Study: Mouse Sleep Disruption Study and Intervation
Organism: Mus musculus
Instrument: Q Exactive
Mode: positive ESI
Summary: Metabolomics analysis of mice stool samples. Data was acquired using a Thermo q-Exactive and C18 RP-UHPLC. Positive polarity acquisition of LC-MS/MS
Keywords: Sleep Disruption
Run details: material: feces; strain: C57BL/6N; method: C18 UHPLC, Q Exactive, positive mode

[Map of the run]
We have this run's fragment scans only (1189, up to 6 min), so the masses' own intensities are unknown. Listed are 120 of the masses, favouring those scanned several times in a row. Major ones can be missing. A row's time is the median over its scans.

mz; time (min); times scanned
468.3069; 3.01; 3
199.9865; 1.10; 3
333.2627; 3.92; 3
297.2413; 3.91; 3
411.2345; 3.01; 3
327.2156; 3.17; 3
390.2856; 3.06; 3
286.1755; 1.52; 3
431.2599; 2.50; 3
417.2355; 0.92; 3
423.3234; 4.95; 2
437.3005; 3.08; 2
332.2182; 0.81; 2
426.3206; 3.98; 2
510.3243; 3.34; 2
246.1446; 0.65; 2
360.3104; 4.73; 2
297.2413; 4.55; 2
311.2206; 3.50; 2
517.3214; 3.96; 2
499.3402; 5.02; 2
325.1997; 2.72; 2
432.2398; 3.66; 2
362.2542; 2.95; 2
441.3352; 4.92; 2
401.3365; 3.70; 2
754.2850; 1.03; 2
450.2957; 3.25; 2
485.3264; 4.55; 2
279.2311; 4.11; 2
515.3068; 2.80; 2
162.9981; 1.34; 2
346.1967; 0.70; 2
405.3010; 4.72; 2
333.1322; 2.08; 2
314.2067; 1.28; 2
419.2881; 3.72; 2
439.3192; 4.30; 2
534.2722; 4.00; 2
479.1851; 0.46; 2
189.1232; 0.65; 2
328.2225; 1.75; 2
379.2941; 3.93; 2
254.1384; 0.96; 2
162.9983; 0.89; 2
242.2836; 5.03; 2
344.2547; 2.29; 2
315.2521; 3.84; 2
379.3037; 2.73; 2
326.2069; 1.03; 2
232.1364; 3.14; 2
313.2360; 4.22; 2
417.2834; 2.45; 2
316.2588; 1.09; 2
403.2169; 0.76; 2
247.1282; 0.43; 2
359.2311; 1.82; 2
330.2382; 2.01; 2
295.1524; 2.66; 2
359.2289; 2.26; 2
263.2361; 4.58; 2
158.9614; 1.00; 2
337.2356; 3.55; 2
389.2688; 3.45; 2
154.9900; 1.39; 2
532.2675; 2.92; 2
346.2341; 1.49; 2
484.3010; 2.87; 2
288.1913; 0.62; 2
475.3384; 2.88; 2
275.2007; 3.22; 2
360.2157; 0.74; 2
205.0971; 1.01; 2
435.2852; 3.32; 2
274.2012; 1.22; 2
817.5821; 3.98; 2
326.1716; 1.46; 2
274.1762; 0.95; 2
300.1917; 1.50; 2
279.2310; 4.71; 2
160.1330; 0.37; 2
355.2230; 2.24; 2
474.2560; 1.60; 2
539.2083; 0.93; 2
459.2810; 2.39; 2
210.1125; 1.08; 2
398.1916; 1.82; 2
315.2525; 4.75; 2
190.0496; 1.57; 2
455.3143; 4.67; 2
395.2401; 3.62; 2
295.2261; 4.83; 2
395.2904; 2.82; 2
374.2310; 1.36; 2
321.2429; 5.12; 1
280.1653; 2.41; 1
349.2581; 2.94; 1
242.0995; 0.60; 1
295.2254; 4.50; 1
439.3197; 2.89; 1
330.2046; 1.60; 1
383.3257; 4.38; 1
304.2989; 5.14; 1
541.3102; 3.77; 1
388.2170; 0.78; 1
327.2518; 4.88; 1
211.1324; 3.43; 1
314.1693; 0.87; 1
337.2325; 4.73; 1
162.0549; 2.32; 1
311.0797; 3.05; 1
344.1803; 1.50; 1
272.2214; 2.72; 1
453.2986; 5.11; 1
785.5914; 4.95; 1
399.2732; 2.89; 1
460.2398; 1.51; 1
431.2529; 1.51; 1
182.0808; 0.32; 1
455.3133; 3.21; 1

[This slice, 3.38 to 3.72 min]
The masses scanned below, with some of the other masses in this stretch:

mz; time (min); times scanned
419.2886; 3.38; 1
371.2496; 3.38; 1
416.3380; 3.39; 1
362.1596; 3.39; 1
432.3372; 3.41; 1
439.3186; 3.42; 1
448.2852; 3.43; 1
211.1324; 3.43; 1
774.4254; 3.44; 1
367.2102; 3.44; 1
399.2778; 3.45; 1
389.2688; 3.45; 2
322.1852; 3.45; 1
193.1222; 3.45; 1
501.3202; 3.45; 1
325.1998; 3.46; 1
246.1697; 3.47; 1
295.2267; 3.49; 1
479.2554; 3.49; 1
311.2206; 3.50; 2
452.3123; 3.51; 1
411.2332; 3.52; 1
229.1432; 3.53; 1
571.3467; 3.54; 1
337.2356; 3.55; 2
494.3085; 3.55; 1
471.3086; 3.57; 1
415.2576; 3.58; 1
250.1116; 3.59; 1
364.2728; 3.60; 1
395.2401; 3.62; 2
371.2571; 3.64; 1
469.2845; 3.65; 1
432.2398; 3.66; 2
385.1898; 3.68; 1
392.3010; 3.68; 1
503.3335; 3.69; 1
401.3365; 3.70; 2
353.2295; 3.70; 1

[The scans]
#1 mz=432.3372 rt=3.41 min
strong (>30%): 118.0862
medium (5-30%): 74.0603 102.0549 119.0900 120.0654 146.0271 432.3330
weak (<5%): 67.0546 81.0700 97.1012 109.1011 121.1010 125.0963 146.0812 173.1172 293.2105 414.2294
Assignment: Small ions: 120.0654 C4H10NO3+, 118.0862 C5H12NO2+, 102.0549 C4H8NO2+, 74.0603 C3H8NO+. No formula scored well. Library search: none.

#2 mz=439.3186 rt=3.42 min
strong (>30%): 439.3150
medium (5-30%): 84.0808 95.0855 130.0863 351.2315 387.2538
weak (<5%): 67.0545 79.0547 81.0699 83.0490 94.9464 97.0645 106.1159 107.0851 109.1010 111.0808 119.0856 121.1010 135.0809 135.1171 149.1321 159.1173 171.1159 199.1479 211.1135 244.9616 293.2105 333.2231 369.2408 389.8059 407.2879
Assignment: Small ions: 159.1173 C12H15+, 149.1321 C11H17+, 135.1171 C10H15+, 135.0809 C9H11O+, 121.1010 C9H13+, 119.0856 C9H11+, 111.0808 C7H11O+, 109.1010 C8H13+, 107.0851 C8H11+, 95.0855 C7H11+, 84.0808 C5H10N+, 81.0699 C6H9+, 79.0547 C6H7+, 67.0545 C5H7+. No formula scored well. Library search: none.

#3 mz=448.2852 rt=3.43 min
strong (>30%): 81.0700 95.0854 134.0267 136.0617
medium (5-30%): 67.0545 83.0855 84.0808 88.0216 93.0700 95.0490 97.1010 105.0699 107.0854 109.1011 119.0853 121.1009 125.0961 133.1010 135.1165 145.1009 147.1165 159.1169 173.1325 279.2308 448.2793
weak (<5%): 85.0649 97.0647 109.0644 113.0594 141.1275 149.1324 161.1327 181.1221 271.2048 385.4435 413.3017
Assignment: Small ions: 173.1325 C13H17+, 159.1169 C12H15+, 147.1165 C11H15+, 145.1009 C11H13+, 135.1165 C10H15+, 133.1010 C10H13+, 121.1009 C9H13+, 119.0853 C9H11+, 109.1011 C8H13+, 107.0854 C8H11+, 105.0699 C8H9+, 97.1010 C7H13+, 95.0854 C7H11+, 93.0700 C7H9+, 84.0808 C5H10N+, 83.0855 C6H11+, 81.0700 C6H9+, 67.0545 C5H7+. No formula scored well. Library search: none.

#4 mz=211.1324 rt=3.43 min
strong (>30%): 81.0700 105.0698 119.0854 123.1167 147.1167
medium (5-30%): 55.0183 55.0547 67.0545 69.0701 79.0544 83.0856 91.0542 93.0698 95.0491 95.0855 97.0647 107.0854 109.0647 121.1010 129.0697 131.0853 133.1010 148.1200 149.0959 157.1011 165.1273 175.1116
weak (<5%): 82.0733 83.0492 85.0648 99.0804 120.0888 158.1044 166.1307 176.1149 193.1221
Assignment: Tentatively the lipid FA 12:2;O2 (C12H20O4, [M+H-H2O]+).
Peak assignments:
175.1116 C12H15O+ (2 H2O lost)
165.1273 C11H17O+ (CH2O2 lost)
157.1011 C12H13+ (3 H2O lost)
149.0959 C10H13O+ (C2H6O2 lost)
147.1167 C11H15+ (CH2O2 + H2O lost)
133.1010 C10H13+ (C2H6O3 lost)
131.0853 C10H11+
129.0697 C10H9+
123.1167 C9H15+ (C3H4O3 lost)
121.1010 C9H13+ (C3H6O3 lost)
119.0854 C9H11+ (C3H8O3 lost)
109.0647 C7H9O+
107.0854 C8H11+
105.0698 C8H9+
97.0647 C6H9O+
95.0855 C7H11+
95.0491 C6H7O+
93.0698 C7H9+
91.0542 C7H7+
83.0856 C6H11+
83.0492 C5H7O+
81.0700 C6H9+
79.0544 C6H7+
69.0701 C5H9+
67.0545 C5H7+
55.0547 C4H7+
55.0183 C3H3O+

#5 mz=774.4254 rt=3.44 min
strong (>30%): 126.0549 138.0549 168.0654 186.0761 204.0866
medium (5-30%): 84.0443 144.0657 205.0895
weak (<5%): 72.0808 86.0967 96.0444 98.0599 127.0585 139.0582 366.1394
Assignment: Small ions: 144.0657 C6H10NO3+, 84.0443 C4H6NO+. No formula scored well. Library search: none.

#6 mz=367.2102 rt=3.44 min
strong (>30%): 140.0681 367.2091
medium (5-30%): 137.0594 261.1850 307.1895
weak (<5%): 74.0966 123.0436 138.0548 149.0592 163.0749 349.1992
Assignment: Tentative composition C20H31O6+. This ion alone may not settle the call. Much of the strong signal is not assigned to this ion.

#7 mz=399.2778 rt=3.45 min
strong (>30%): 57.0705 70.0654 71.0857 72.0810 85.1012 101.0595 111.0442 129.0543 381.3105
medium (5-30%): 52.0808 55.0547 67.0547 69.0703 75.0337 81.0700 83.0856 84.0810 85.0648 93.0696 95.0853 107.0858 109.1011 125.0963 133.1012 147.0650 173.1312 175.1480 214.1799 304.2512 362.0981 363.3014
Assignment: Tentative composition C18H40NO8+. The selected precursor is its M+1 isotope peak.

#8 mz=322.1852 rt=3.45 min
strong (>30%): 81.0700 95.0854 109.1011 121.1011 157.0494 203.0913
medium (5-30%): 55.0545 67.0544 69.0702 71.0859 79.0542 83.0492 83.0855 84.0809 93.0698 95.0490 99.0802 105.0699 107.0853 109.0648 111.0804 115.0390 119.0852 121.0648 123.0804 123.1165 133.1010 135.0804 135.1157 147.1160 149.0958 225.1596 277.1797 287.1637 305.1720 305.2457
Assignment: Tentative composition C14H28NO7+.
Peak assignments:
203.0913 C9H15O5+
157.0494 C7H9O4+
149.0958 C10H13O+
147.1160 C11H15+
135.1157 C10H15+
135.0804 C9H11O+
133.1010 C10H13+
123.1165 C9H15+
123.0804 C8H11O+
121.1011 C9H13+
121.0648 C8H9O+
119.0852 C9H11+
115.0390 C5H7O3+
111.0804 C7H11O+
109.1011 C8H13+
109.0648 C7H9O+
107.0853 C8H11+
105.0699 C8H9+
99.0802 C6H11O+
95.0854 C7H11+
95.0490 C6H7O+
93.0698 C7H9+
83.0855 C6H11+
83.0492 C5H7O+
81.0700 C6H9+
79.0542 C6H7+
71.0859 C5H11+
69.0702 C5H9+
67.0544 C5H7+
55.0545 C4H7+

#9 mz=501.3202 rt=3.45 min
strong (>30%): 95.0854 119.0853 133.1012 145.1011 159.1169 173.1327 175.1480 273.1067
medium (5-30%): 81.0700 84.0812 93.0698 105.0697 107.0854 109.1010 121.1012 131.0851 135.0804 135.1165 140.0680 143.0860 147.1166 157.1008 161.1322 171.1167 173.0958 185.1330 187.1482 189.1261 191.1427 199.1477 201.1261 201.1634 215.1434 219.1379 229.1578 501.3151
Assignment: Composition C30H45O6+; not identified further.
Peak assignments:
501.3151 C30H45O6+ precursor
229.1578 C16H21O+
219.1379 C14H19O2+
215.1434 C15H19O+
201.1634 C15H21+
201.1261 C14H17O+
199.1477 C15H19+
191.1427 C13H19O+
189.1261 C13H17O+
187.1482 C14H19+
185.1330 C14H17+
175.1480 C13H19+
173.1327 C13H17+
173.0958 C12H13O+
171.1167 C13H15+
161.1322 C12H17+
159.1169 C12H15+
157.1008 C12H13+
147.1166 C11H15+
145.1011 C11H13+
143.0860 C11H11+
135.1165 C10H15+
135.0804 C9H11O+
133.1012 C10H13+
131.0851 C10H11+
121.1012 C9H13+
119.0853 C9H11+
109.1010 C8H13+
107.0854 C8H11+
105.0697 C8H9+
95.0854 C7H11+
93.0698 C7H9+
81.0700 C6H9+

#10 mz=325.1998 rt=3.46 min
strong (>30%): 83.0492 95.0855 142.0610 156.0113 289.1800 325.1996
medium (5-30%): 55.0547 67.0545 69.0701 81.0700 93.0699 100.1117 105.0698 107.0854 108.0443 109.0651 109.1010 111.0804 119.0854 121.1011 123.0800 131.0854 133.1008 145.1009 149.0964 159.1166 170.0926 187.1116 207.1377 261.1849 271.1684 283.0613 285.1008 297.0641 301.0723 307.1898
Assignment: Tentative composition C18H29O5+. A better scan would help confirm this.
Peak assignments:
325.1996 C18H29O5+ precursor
307.1898 C18H27O4+ (H2O lost)
289.1800 C18H25O3+ (2 H2O lost)
271.1684 C18H23O2+ (3 H2O lost)
261.1849 C17H25O2+ (CH2O2 + H2O lost)
207.1377 C13H19O2+
159.1166 C12H15+
149.0964 C10H13O+
145.1009 C11H13+
133.1008 C10H13+
131.0854 C10H11+
123.0800 C8H11O+
121.1011 C9H13+
119.0854 C9H11+
111.0804 C7H11O+
109.1010 C8H13+
109.0651 C7H9O+
107.0854 C8H11+
105.0698 C8H9+
95.0855 C7H11+
93.0699 C7H9+
83.0492 C5H7O+
81.0700 C6H9+
69.0701 C5H9+
67.0545 C5H7+
55.0547 C4H7+

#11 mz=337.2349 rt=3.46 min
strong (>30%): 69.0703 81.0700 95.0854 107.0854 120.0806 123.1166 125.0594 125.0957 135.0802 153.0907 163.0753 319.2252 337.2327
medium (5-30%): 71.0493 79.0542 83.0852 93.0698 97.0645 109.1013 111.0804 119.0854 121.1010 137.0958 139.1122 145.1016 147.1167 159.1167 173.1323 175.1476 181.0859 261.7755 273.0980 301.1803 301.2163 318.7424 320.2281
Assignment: Neutral losses: H2O to 319.2252. Formula candidates: C20H33O4+, score 0.78; C18H34NaO4+, score 0.11. Under C20H33O4+: assigned ions: 319.2252 C20H31O3+, 301.2163 C20H29O2+, 181.0859 C10H13O3+, 175.1476 C13H19+, 173.1323 C13H17+, 163.0753 C10H11O2+, 159.1167 C12H15+, 153.0907 C9H13O2+, 147.1167 C11H15+, 145.1016 C11H13+, 139.1122 C9H15O+, 137.0958 C9H13O+, 135.0802 C9H11O+, 125.0957 C8H13O+, 125.0594 C7H9O2+, 123.1166 C9H15+, 121.1010 C9H13+, 119.0854 C9H11+, 111.0804 C7H11O+, 109.1013 C8H13+, 107.0854 C8H11+, 97.0645 C6H9O+, 95.0854 C7H11+, 93.0698 C7H9+, 83.0852 C6H11+, 81.0700 C6H9+, 79.0542 C6H7+, 71.0493 C4H7O+, 69.0703 C5H9+. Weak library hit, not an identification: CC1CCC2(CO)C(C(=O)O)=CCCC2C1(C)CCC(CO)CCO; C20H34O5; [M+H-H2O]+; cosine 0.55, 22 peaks. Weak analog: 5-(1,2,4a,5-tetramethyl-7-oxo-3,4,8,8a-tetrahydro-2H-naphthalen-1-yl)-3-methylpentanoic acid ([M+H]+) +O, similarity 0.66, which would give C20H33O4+.

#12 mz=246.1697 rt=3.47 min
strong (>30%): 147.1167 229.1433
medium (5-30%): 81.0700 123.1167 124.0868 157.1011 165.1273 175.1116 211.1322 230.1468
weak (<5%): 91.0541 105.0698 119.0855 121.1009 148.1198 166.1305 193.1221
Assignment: Appears at about the same time as scan 4, and together they fit one molecule, C12H20O4, as [M+H-H2O]+ there and [M+NH4]+ here. Likely the lipid FA 12:2;O2 (C12H20O4, [M+NH4]+).
Peak assignments:
229.1433 C12H21O4+ (NH3 lost)
211.1322 C12H19O3+ (H2O + NH3 lost)
175.1116 C12H15O+
165.1273 C11H17O+
157.1011 C12H13+
147.1167 C11H15+
123.1167 C9H15+
119.0855 C9H11+
81.0700 C6H9+

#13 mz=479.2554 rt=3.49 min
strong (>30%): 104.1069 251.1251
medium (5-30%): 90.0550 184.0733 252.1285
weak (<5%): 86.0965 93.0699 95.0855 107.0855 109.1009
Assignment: Small ions: 104.1069 C5H14NO+, 90.0550 C3H8NO2+. No formula scored well. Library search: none.

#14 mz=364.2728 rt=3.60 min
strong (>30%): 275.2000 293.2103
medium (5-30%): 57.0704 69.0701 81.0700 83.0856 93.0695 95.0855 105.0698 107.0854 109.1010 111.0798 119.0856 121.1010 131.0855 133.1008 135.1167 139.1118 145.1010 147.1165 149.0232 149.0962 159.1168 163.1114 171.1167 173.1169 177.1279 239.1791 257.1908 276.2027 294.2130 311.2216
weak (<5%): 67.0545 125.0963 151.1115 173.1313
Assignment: Small ions: 171.1167 C13H15+, 159.1168 C12H15+, 147.1165 C11H15+, 145.1010 C11H13+, 135.1167 C10H15+, 133.1008 C10H13+, 131.0855 C10H11+, 121.1010 C9H13+, 119.0856 C9H11+, 109.1010 C8H13+, 107.0854 C8H11+, 105.0698 C8H9+, 95.0855 C7H11+, 93.0695 C7H9+, 83.0856 C6H11+, 81.0700 C6H9+, 69.0701 C5H9+, 57.0704 C4H9+. No formula scored well. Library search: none.

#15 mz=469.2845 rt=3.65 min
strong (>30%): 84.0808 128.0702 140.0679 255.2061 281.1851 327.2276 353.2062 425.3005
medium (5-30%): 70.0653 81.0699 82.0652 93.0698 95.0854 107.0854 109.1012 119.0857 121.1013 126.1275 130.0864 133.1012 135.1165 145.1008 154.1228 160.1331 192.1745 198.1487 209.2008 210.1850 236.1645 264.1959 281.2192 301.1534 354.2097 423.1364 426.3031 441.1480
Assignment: Small ions: 145.1008 C11H13+, 135.1165 C10H15+, 133.1012 C10H13+, 126.1275 C8H16N+, 121.1013 C9H13+, 119.0857 C9H11+, 109.1012 C8H13+, 107.0854 C8H11+, 95.0854 C7H11+, 93.0698 C7H9+, 84.0808 C5H10N+, 82.0652 C5H8N+, 81.0699 C6H9+, 70.0653 C4H8N+. No formula scored well. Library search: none.

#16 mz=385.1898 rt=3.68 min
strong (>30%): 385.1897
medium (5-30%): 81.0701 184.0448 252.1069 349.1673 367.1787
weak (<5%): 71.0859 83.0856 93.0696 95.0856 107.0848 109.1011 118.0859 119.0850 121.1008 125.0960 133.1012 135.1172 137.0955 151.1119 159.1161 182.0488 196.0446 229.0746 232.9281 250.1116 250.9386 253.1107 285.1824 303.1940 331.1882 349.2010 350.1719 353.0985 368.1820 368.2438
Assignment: Neutral losses: H2O to 367.1787, 2 H2O to 349.1673. Small ions: 159.1161 C12H15+, 151.1119 C10H15O+, 135.1172 C10H15+, 133.1012 C10H13+, 121.1008 C9H13+, 119.0850 C9H11+, 118.0859 C5H12NO2+, 109.1011 C8H13+, 107.0848 C8H11+, 95.0856 C7H11+, 93.0696 C7H9+, 83.0856 C6H11+, 81.0701 C6H9+, 71.0859 C5H11+. No formula scored well. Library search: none.

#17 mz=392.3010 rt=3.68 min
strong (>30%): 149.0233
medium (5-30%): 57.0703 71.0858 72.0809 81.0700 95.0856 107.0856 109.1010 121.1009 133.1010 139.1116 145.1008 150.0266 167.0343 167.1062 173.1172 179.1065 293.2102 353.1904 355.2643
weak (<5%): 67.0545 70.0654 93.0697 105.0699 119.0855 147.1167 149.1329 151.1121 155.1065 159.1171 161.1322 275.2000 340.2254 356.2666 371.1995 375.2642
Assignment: Small ions: 145.1008 C11H13+, 133.1010 C10H13+, 121.1009 C9H13+, 109.1010 C8H13+, 107.0856 C8H11+, 95.0856 C7H11+, 81.0700 C6H9+, 72.0809 C4H10N+, 71.0858 C5H11+, 57.0703 C4H9+. No formula scored well. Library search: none.

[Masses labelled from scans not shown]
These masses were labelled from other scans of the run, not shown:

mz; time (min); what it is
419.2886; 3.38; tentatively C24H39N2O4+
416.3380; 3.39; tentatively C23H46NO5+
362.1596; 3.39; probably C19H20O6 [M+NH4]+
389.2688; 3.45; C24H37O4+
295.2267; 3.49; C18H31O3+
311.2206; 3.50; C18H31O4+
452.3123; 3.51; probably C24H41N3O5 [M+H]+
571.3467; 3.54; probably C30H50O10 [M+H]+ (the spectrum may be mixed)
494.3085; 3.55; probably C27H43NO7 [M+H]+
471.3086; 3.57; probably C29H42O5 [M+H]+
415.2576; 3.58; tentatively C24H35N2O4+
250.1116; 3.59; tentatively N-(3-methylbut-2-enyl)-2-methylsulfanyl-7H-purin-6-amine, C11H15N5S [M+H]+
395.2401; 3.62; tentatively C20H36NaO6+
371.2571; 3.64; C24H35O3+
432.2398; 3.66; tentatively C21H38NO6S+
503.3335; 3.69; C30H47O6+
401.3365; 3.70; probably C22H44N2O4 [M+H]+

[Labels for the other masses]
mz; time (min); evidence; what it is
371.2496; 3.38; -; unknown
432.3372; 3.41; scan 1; unknown
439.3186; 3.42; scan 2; unknown
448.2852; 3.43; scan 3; unknown
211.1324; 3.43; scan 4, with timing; probably [M+H-H2O]+ of the molecule that gives 246.1697 (likely FA 12:2;O2)
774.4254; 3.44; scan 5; unknown
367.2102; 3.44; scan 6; tentatively C20H31O6+ (the spectrum may be mixed)
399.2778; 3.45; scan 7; perhaps an isotope peak of C18H40NO8+
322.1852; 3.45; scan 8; tentatively C14H28NO7+
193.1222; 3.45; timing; probably [M+H-2H2O]+ of the molecule that gives 246.1697 (likely FA 12:2;O2)
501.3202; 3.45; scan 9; C30H45O6+
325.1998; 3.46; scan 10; tentatively C18H29O5+
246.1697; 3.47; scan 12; likely FA 12:2;O2, C12H20O4 [M+NH4]+
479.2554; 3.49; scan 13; unknown
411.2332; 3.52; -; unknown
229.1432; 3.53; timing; probably [M+H]+ of the molecule that gives 246.1697 (likely FA 12:2;O2)
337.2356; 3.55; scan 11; unknown
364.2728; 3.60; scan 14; unknown
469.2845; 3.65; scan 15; unknown
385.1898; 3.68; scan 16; unknown
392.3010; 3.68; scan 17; unknown
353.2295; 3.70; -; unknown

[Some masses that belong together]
- At 3.47 min, 4 masses probably come from one molecule, likely FA 12:2;O2 (C12H20O4): 246.1697 [M+NH4]+, 229.1432 [M+H]+, 211.1324 [M+H-H2O]+ and 193.1222 [M+H-2H2O]+.